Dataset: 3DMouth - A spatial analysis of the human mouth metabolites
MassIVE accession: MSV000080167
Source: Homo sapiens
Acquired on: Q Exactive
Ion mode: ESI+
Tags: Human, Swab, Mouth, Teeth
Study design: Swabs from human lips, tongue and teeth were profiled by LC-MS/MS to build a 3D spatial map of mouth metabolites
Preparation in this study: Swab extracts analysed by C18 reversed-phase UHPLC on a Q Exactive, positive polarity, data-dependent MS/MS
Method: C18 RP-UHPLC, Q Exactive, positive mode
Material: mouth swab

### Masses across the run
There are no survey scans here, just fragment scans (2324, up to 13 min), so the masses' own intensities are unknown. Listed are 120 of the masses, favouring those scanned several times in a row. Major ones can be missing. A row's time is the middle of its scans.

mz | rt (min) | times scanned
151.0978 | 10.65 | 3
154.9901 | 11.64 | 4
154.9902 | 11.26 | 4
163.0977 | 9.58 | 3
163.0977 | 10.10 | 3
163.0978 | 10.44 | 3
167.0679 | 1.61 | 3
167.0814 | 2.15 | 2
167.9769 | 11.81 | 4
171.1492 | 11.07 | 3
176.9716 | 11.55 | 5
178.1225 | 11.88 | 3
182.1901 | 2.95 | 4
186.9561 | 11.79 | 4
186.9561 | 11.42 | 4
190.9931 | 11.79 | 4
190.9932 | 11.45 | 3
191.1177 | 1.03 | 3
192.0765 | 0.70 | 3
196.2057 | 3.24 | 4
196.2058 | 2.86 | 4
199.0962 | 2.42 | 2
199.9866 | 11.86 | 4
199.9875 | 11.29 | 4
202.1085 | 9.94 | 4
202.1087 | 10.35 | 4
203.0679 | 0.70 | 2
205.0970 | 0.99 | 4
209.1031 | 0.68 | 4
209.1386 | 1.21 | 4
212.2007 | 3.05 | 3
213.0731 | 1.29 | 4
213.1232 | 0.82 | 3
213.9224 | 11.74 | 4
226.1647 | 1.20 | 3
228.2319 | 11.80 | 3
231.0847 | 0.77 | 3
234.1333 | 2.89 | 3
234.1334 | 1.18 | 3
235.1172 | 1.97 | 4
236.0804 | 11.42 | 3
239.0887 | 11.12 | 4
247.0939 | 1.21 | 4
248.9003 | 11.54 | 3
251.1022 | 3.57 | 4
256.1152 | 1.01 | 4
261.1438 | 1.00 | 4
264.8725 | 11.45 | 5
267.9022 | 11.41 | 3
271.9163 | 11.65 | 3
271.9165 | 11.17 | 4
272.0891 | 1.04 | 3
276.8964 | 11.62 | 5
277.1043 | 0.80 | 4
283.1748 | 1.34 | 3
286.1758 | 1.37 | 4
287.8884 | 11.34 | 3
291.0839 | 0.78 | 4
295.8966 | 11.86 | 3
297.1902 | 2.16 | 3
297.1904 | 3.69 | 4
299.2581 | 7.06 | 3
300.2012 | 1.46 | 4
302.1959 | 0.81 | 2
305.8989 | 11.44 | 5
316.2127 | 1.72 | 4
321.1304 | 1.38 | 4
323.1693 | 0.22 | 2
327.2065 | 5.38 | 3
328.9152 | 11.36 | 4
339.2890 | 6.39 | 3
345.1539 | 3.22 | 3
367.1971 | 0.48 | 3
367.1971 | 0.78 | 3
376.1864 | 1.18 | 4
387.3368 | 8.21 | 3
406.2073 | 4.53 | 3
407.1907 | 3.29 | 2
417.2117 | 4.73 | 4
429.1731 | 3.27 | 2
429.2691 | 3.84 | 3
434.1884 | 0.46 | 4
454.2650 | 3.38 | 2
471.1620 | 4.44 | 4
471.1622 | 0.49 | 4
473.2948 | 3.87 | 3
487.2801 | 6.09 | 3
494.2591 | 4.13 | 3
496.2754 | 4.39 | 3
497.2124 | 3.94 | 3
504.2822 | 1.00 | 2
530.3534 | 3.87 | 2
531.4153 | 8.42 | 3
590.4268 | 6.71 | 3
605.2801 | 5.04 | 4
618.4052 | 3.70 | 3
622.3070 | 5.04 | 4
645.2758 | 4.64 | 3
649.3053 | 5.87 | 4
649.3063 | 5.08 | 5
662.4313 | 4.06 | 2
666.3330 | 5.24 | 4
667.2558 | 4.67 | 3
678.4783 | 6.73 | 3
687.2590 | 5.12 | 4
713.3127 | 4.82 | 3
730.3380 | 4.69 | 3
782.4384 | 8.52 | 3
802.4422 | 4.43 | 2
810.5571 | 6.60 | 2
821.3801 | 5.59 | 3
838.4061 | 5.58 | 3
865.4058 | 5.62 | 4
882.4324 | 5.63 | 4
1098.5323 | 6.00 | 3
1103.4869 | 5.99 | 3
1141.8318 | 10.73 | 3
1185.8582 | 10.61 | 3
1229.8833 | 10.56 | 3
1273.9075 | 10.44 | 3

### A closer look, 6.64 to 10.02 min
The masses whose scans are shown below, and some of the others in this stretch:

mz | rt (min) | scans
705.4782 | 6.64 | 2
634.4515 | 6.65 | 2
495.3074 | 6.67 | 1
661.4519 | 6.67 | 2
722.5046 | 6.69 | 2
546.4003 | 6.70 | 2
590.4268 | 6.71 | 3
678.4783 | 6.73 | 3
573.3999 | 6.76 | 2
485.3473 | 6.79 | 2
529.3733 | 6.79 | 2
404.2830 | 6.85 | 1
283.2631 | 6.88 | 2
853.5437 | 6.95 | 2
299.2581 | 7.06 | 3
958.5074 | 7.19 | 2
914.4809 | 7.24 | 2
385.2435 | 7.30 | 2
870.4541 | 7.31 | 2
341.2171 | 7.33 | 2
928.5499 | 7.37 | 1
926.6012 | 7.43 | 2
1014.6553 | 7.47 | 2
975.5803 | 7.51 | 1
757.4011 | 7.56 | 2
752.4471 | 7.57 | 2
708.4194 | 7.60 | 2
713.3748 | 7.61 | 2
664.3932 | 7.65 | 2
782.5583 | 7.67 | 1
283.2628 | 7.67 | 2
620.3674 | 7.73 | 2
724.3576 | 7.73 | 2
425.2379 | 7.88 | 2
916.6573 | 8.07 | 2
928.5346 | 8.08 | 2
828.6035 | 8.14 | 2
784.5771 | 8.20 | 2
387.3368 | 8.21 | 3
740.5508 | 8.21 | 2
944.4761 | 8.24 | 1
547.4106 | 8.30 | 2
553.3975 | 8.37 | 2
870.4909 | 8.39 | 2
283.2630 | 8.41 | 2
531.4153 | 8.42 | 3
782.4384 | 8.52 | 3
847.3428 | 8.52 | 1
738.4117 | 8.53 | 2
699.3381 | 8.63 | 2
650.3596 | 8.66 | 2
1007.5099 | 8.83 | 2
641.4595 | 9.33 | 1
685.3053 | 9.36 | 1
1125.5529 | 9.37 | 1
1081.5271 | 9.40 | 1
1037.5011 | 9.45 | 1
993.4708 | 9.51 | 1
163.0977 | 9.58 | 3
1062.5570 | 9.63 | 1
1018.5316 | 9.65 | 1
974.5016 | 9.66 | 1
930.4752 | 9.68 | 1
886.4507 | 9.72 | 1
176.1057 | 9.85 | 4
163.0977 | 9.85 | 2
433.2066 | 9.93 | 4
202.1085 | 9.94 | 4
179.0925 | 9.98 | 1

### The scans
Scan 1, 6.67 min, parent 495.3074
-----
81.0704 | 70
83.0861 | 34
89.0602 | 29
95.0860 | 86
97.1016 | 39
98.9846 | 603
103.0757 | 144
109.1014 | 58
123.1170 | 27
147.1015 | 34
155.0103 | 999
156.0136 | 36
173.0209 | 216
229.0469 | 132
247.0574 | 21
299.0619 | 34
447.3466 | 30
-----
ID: Ion C24H48O8P+, likely [M+H]+ of C24H47O8P; structure open. Likely class: Glycerophospholipids.
Assigned peaks:
- 229.0469 C6H14O7P+
- 173.0209 C3H10O6P+
- 155.0103 C3H8O5P+
- 109.1014 C8H13+
- 103.0757 C5H11O2+
- 98.9846 H4O4P+
- 95.0860 C7H11+
- 81.0704 C6H9+

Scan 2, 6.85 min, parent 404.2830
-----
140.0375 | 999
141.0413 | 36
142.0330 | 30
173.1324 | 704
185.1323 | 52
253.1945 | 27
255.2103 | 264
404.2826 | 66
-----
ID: [M+H]+ of C21H41NO4S; a weak lead is 2-[methyl-[(Z)-octadec-9-enoyl]amino]ethanesulfonic acid, CCCCCCCCC=CCCCCCCCC(=O)N(C)CCS(=O)(=O)O or something close to it.
Assigned peaks:
- 404.2826 precursor
- 255.2103 C19H27+
- 185.1323 C14H17+
- 173.1324 C13H17+
- 140.0375 C3H10NO3S+

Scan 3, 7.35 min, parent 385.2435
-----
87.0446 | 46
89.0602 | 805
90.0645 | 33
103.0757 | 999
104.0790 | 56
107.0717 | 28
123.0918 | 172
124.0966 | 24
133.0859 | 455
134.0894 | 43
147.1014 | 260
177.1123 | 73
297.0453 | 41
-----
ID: [M+H]+ of C17H36O9; a weak lead is COCCOCCOCCOCCOCCOCCOCCOCCO or something close to it.
Ranked candidates for C17H36O9 [M+H]+:
- COCCOCCOCCOCCOCCOCCOCCOCCO 0.39
- something else 0.61
Assigned peaks:
- 177.1123 C8H17O4+
- 147.1014 C7H15O3+
- 133.0859 C6H13O3+
- 103.0757 C5H11O2+
- 89.0602 C4H9O2+
- 87.0446 C4H7O2+

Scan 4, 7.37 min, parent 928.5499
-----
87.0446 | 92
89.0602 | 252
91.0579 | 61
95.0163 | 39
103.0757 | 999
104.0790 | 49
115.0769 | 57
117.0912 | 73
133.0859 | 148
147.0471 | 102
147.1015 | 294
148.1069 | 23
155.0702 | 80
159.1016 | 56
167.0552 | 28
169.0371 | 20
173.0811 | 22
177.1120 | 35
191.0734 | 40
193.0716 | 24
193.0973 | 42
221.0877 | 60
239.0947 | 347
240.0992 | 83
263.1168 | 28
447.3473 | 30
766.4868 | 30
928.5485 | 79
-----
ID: Small ions: 117.0912 C6H13O2+, 103.0757 C5H11O2+, 89.0602 C4H9O2+, 87.0446 C4H7O2+. Commonly read as 89.0602 (polyethylene glycol unit), though other structures fit.

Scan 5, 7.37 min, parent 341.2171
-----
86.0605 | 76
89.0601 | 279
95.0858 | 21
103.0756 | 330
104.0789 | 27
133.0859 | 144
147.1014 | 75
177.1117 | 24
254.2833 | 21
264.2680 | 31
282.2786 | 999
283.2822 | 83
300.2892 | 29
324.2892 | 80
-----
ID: The ion is C15H33O8+. Much of the strong signal is not assigned to this ion.

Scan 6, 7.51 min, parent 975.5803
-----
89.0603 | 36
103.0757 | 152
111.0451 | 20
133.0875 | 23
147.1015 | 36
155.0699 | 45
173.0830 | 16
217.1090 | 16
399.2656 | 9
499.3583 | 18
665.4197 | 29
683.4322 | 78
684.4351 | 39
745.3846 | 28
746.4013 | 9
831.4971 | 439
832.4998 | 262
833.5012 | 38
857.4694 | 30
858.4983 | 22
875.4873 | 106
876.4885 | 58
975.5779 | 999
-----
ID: Small ions: 103.0757 C5H11O2+, 89.0603 C4H9O2+.

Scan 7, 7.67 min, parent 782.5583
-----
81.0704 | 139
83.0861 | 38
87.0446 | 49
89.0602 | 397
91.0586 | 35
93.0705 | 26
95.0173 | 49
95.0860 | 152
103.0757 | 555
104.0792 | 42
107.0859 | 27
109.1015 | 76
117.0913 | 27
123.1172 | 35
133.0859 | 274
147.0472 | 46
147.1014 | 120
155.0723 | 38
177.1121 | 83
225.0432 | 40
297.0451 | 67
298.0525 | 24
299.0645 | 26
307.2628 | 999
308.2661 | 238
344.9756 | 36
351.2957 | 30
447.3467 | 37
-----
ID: Ion C40H80NO13+, likely [M+NH4]+ of C40H76O13; structure open.
Ranked candidates for C40H76O13 [M+NH4]+:
- CCCCCC=CCC=CCCCCCCCC(=O)OCCOCCOCCOCCOCCOCCOCCOCCOCCOCCOCCO (in silico) 0.20
- something else 0.80
Assigned peaks:
- 307.2628 C20H35O2+
- 297.0451 C9H13O11+
- 177.1121 C8H17O4+
- 147.1014 C7H15O3+
- 133.0859 C6H13O3+
- 109.1015 C8H13+
- 103.0757 C5H11O2+
- 95.0860 C7H11+
- 89.0602 C4H9O2+
- 87.0446 C4H7O2+
- 81.0704 C6H9+

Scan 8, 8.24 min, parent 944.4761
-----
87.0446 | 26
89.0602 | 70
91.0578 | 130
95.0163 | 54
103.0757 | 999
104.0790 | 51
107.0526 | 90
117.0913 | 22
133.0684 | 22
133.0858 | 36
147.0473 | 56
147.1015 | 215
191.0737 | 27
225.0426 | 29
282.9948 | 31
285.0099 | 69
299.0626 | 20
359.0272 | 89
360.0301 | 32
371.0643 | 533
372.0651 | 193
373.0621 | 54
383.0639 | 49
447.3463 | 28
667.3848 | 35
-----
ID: Small ions: 103.0757 C5H11O2+, 89.0602 C4H9O2+.

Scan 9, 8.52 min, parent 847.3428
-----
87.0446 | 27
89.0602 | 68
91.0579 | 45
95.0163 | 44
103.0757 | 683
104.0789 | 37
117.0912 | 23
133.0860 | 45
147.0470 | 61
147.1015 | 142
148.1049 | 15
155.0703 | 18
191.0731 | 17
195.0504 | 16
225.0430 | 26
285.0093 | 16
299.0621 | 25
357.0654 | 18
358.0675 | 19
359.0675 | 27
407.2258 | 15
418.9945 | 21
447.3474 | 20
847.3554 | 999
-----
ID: Small ions: 133.0860 C6H13O3+, 103.0757 C5H11O2+, 89.0602 C4H9O2+.

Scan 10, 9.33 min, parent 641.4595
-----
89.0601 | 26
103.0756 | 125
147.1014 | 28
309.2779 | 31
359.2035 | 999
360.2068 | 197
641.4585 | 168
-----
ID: Tentative composition C34H66NaO9+.
Assigned peaks:
- 641.4585 precursor
- 359.2035 C16H32NaO7+
- 103.0756 C5H11O2+

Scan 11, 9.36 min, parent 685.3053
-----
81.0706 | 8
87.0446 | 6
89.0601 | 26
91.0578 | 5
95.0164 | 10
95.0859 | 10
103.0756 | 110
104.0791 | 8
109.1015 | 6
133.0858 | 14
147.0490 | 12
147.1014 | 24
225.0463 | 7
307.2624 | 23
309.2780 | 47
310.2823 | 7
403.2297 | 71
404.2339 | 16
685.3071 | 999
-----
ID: Small ions: 109.1015 C8H13+, 103.0756 C5H11O2+, 95.0859 C7H11+, 89.0601 C4H9O2+, 87.0446 C4H7O2+, 81.0706 C6H9+. Commonly read as 89.0601 (polyethylene glycol unit), though other structures fit.

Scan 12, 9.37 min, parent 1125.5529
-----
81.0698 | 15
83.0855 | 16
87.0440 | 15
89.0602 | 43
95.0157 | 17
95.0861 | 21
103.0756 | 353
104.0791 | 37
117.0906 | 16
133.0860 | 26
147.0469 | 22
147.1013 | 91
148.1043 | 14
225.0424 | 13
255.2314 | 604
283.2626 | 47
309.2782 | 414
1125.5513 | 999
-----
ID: Small ions: 103.0756 C5H11O2+, 89.0602 C4H9O2+.

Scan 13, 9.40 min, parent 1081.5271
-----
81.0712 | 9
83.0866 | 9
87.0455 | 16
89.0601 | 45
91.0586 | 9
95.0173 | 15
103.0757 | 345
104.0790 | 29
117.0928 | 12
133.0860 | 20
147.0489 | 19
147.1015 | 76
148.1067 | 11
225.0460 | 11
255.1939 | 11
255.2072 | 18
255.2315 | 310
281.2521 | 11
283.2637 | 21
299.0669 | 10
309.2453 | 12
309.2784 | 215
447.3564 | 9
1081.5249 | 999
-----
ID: Small ions: 133.0860 C6H13O3+, 103.0757 C5H11O2+, 89.0601 C4H9O2+.

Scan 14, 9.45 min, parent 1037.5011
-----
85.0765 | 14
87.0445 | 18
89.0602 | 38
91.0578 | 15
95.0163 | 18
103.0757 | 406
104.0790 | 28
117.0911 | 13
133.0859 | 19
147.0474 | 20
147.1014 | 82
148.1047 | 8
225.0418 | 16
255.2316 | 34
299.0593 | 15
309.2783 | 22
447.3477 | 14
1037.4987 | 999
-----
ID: Small ions: 103.0757 C5H11O2+, 89.0602 C4H9O2+.

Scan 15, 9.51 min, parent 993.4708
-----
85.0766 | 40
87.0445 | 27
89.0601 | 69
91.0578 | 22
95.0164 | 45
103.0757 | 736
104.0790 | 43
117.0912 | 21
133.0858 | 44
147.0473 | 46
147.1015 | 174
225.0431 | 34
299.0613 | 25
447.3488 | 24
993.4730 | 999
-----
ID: Small ions: 103.0757 C5H11O2+, 89.0601 C4H9O2+, 85.0766 C4H9N2+.

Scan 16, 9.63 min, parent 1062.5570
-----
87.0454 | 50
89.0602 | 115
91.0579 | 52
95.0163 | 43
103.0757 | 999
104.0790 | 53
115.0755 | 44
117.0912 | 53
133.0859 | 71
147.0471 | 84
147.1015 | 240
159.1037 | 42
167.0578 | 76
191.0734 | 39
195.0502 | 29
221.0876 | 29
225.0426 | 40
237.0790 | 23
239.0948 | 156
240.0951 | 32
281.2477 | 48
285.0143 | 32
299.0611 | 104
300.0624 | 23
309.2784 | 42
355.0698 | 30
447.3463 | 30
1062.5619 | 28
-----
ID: Small ions: 117.0912 C6H13O2+, 103.0757 C5H11O2+, 89.0602 C4H9O2+.

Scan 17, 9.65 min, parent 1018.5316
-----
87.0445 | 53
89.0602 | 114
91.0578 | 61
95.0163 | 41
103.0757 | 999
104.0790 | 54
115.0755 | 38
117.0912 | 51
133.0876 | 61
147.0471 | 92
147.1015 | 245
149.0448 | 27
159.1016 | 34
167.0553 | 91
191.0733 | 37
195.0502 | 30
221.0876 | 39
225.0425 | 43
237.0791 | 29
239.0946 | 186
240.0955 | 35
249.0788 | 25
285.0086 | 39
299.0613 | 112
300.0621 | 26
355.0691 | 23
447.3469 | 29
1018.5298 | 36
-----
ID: Small ions: 117.0912 C6H13O2+, 103.0757 C5H11O2+, 89.0602 C4H9O2+, 87.0445 C4H7O2+.

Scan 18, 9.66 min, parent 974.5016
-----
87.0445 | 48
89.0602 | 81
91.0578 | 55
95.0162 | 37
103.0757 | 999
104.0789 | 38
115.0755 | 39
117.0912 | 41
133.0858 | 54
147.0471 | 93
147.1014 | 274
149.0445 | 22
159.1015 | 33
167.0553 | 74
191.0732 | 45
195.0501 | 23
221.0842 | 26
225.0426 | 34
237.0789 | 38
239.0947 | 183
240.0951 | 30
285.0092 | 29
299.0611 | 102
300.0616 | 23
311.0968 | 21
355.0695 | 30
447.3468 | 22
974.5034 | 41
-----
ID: Small ions: 103.0757 C5H11O2+, 89.0602 C4H9O2+.

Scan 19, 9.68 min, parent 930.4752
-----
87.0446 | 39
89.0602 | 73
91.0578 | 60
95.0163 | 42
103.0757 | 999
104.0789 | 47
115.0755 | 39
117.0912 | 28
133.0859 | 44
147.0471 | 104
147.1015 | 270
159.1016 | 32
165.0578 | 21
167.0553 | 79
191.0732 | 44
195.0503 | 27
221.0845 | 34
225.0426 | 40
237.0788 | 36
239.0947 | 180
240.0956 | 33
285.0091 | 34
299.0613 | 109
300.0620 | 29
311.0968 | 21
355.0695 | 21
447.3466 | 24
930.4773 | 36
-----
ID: Small ions: 103.0757 C5H11O2+, 89.0602 C4H9O2+.

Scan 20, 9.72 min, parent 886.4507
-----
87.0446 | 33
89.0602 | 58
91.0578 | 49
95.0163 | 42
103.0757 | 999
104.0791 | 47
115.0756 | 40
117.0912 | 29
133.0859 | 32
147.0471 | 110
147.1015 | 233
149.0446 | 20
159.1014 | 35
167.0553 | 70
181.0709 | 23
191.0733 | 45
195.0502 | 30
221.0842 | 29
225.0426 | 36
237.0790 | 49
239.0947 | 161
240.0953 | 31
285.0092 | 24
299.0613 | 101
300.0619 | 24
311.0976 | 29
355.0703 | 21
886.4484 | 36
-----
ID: Small ions: 103.0757 C5H11O2+, 89.0602 C4H9O2+.

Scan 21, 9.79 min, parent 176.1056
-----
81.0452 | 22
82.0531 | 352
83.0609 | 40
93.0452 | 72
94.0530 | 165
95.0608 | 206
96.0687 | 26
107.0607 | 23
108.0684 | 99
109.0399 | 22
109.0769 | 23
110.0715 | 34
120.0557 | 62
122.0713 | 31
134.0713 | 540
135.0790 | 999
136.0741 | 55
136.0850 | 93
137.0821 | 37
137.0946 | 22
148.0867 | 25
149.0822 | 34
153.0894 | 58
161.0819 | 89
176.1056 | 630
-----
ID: Small ions: 134.0713 C7H8N3+, 120.0557 C6H6N3+.

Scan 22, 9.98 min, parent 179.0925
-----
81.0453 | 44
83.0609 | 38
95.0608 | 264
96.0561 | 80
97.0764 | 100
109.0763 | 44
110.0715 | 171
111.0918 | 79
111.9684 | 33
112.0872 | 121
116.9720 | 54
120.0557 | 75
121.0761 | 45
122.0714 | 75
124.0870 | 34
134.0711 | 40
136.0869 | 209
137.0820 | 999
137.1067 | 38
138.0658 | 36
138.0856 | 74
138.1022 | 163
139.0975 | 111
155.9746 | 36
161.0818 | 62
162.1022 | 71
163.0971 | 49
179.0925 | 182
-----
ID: Ion C8H11N4O+, likely [M+H]+ of C8H10N4O; structure open.
Assigned peaks:
- 179.0925 precursor
- 161.0818 C8H9N4+ loss of H2O
- 137.0820 C6H9N4+ loss of C2H2O
- 136.0869 C7H10N3+ loss of HNCO
- 122.0714 C6H8N3+ loss of C2H3NO
- 121.0761 C7H9N2+ loss of CH2N2O
- 120.0557 C6H6N3+ loss of C2H5NO
- 112.0872 C5H10N3+ loss of C3HNO
- 111.0918 C6H11N2+ loss of C2N2O
- 110.0715 C5H8N3+ loss of C3H3NO
- 109.0763 C6H9N2+ loss of C2H2N2O
- 97.0764 C5H9N2+ loss of C3H2N2O
- 96.0561 C4H6N3+ loss of C4H5NO
- 95.0608 C5H7N2+ loss of C3H4N2O
- 81.0453 C4H5N2+ loss of C4H6N2O

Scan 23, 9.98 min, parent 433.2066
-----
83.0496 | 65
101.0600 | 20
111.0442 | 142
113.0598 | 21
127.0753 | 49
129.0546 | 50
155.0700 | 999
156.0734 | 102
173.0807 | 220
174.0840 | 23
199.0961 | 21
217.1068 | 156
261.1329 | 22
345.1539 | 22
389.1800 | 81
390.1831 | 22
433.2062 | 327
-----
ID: Tentatively 1,4,7,14,17,20-hexaoxacyclohexacosane-8,13,21,26-tetrone, O=C1CCCCC(=O)OCCOCCOC(=O)CCCCC(=O)OCCOCCO1 (C20H32O10, [M+H]+). Likely class: Carboxylic acids and derivatives.
Ranked candidates for C20H32O10 [M+H]+:
- 1,4,7,14,17,20-hexaoxacyclohexacosane-8,13,21,26-tetrone, O=C1CCCCC(=O)OCCOCCOC(=O)CCCCC(=O)OCCOCCO1 0.67
- something else 0.33
Assigned peaks:
- 433.2062 precursor
- 389.1800 C18H29O9+ loss of C2H4O
- 217.1068 C10H17O5+
- 173.0807 C8H13O4+
- 129.0546 C6H9O3+
- 127.0753 C7H11O2+
- 111.0442 C6H7O2+
- 83.0496 C5H7O+

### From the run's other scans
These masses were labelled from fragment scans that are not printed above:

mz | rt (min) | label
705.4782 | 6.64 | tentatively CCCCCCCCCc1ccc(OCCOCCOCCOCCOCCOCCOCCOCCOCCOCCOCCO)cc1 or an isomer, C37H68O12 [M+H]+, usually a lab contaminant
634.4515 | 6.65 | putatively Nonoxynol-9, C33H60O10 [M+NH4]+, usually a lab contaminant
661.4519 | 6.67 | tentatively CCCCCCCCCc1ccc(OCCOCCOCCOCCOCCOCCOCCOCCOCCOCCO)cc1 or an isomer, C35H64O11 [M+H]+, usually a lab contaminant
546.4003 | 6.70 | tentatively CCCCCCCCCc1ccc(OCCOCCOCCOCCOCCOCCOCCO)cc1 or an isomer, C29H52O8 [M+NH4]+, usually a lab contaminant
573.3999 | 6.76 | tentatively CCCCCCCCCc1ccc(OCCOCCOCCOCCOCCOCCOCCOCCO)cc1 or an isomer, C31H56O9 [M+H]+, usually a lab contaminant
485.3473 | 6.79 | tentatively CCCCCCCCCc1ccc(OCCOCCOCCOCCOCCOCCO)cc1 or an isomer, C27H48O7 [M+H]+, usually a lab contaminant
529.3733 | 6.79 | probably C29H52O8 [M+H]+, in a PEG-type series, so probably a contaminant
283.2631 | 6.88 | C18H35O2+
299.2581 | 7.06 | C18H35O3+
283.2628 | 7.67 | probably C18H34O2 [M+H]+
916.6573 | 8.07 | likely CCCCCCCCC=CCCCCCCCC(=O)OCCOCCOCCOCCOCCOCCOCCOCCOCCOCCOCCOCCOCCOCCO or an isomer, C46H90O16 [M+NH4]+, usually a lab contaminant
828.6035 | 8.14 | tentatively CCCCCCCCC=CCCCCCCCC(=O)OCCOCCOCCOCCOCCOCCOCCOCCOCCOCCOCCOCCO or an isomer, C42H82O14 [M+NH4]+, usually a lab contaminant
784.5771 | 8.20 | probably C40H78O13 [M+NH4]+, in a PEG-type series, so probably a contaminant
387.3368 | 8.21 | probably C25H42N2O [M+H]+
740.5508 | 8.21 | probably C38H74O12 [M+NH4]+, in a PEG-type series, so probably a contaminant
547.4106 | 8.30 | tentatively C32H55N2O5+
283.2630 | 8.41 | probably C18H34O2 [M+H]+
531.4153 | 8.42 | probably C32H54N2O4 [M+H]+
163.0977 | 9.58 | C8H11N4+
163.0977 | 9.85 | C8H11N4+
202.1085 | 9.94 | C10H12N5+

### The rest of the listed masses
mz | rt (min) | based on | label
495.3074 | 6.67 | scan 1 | probably C24H47O8P [M+H]+
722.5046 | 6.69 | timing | probably [M+NH4]+ of the molecule that gives 705.4782 (C37H68O12), usually a lab contaminant
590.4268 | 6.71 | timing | probably [M+NH4]+ of the molecule that gives 573.3999 (tentatively CCCCCCCCCc1ccc(OCCOCCOCCOCCOCCOCCOCCOCCO)cc1 or an isomer), usually a lab contaminant
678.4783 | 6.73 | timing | probably [M+NH4]+ of the molecule that gives 661.4519 (C35H64O11), usually a lab contaminant
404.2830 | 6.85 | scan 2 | tentatively 2-[methyl-[(Z)-octadec-9-enoyl]amino]ethanesulfonic acid or an isomer, C21H41NO4S [M+H]+, usually a lab contaminant
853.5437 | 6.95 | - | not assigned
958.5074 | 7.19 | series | likely an ethoxylated polymer, in a series 44.026 Da apart in neutral mass
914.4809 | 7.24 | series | likely an ethoxylated polymer, in a series 44.026 Da apart in neutral mass
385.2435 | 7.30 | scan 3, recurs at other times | tentatively COCCOCCOCCOCCOCCOCCOCCOCCO or an isomer, C17H36O9 [M+H]+, usually a lab contaminant (perhaps background, or a peak's tail)
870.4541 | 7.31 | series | likely an ethoxylated polymer, in a series 44.026 Da apart in neutral mass
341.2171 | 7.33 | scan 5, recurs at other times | probably C15H33O8+ (the spectrum may be mixed) (perhaps background, or a peak's tail)
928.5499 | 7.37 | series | likely an ethoxylated polymer, in a series 44.026 Da apart in neutral mass
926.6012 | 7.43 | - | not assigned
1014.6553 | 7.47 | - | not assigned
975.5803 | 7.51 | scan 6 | not assigned
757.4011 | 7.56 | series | likely an ethoxylated polymer, in a series 44.026 Da apart in neutral mass
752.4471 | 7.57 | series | likely an ethoxylated polymer, in a series 44.026 Da apart in neutral mass
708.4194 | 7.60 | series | likely an ethoxylated polymer, in a series 44.026 Da apart in neutral mass
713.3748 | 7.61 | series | likely an ethoxylated polymer, in a series 44.026 Da apart in neutral mass
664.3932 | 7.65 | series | likely an ethoxylated polymer, in a series 44.026 Da apart in neutral mass
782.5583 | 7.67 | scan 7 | probably C40H76O13 [M+NH4]+
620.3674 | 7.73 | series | likely an ethoxylated polymer, in a series 44.026 Da apart in neutral mass
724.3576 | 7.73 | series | likely an ethoxylated polymer, in a series 44.026 Da apart in neutral mass
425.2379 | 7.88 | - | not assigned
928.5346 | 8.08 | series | likely an ethoxylated polymer, in a series 44.026 Da apart in neutral mass
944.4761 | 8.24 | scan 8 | not assigned
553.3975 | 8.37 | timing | probably [M+Na]+ of the molecule that gives 531.4153 (C32H54N2O4)
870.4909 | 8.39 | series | likely an ethoxylated polymer, in a series 44.026 Da apart in neutral mass
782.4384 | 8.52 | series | likely an ethoxylated polymer, in a series 44.026 Da apart in neutral mass
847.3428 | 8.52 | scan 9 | not assigned
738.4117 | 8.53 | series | likely an ethoxylated polymer, in a series 44.026 Da apart in neutral mass
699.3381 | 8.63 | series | likely an ethoxylated polymer, in a series 44.026 Da apart in neutral mass
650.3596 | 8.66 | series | likely an ethoxylated polymer, in a series 44.026 Da apart in neutral mass
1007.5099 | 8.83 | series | likely an ethoxylated polymer, in a series 44.026 Da apart in neutral mass
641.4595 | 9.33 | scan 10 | tentatively C34H66NaO9+
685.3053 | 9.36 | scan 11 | not assigned
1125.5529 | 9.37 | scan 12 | not assigned
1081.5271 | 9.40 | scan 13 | not assigned
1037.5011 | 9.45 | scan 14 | not assigned
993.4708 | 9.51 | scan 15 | not assigned
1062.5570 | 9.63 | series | likely an ethoxylated polymer, in a series 44.026 Da apart in neutral mass
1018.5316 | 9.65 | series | likely an ethoxylated polymer, in a series 44.026 Da apart in neutral mass
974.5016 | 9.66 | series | likely an ethoxylated polymer, in a series 44.026 Da apart in neutral mass
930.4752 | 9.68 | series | likely an ethoxylated polymer, in a series 44.026 Da apart in neutral mass
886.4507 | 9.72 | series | likely an ethoxylated polymer, in a series 44.026 Da apart in neutral mass
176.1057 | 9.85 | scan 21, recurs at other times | not assigned (perhaps background, or a peak's tail)
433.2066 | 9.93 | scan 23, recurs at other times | tentatively 1,4,7,14,17,20-hexaoxacyclohexacosane-8,13,21,26-tetrone, C20H32O10 [M+H]+, usually a lab contaminant (perhaps background, or a peak's tail)
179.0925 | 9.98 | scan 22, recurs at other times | probably C8H10N4O [M+H]+ (perhaps background, or a peak's tail)

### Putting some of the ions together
- At 6.64 min, 2 masses probably come from one molecule, tentatively CCCCCCCCCc1ccc(OCCOCCOCCOCCOCCOCCOCCOCCOCCOCCOCCO)cc1 or an isomer (C37H68O12), usually a lab contaminant: 705.4782 [M+H]+ and 722.5046 [M+NH4]+.
- At 6.67 min, 2 masses probably come from one molecule, tentatively CCCCCCCCCc1ccc(OCCOCCOCCOCCOCCOCCOCCOCCOCCOCCO)cc1 or an isomer (C35H64O11), usually a lab contaminant: 661.4519 [M+H]+ and 678.4783 [M+NH4]+.
- At 6.76 min, 2 masses probably come from one molecule, tentatively CCCCCCCCCc1ccc(OCCOCCOCCOCCOCCOCCOCCOCCO)cc1 or an isomer (C31H56O9), usually a lab contaminant: 573.3999 [M+H]+ and 590.4268 [M+NH4]+.
- At 8.42 min, 2 masses probably come from one molecule, C32H54N2O4: 531.4153 [M+H]+ and 553.3975 [M+Na]+.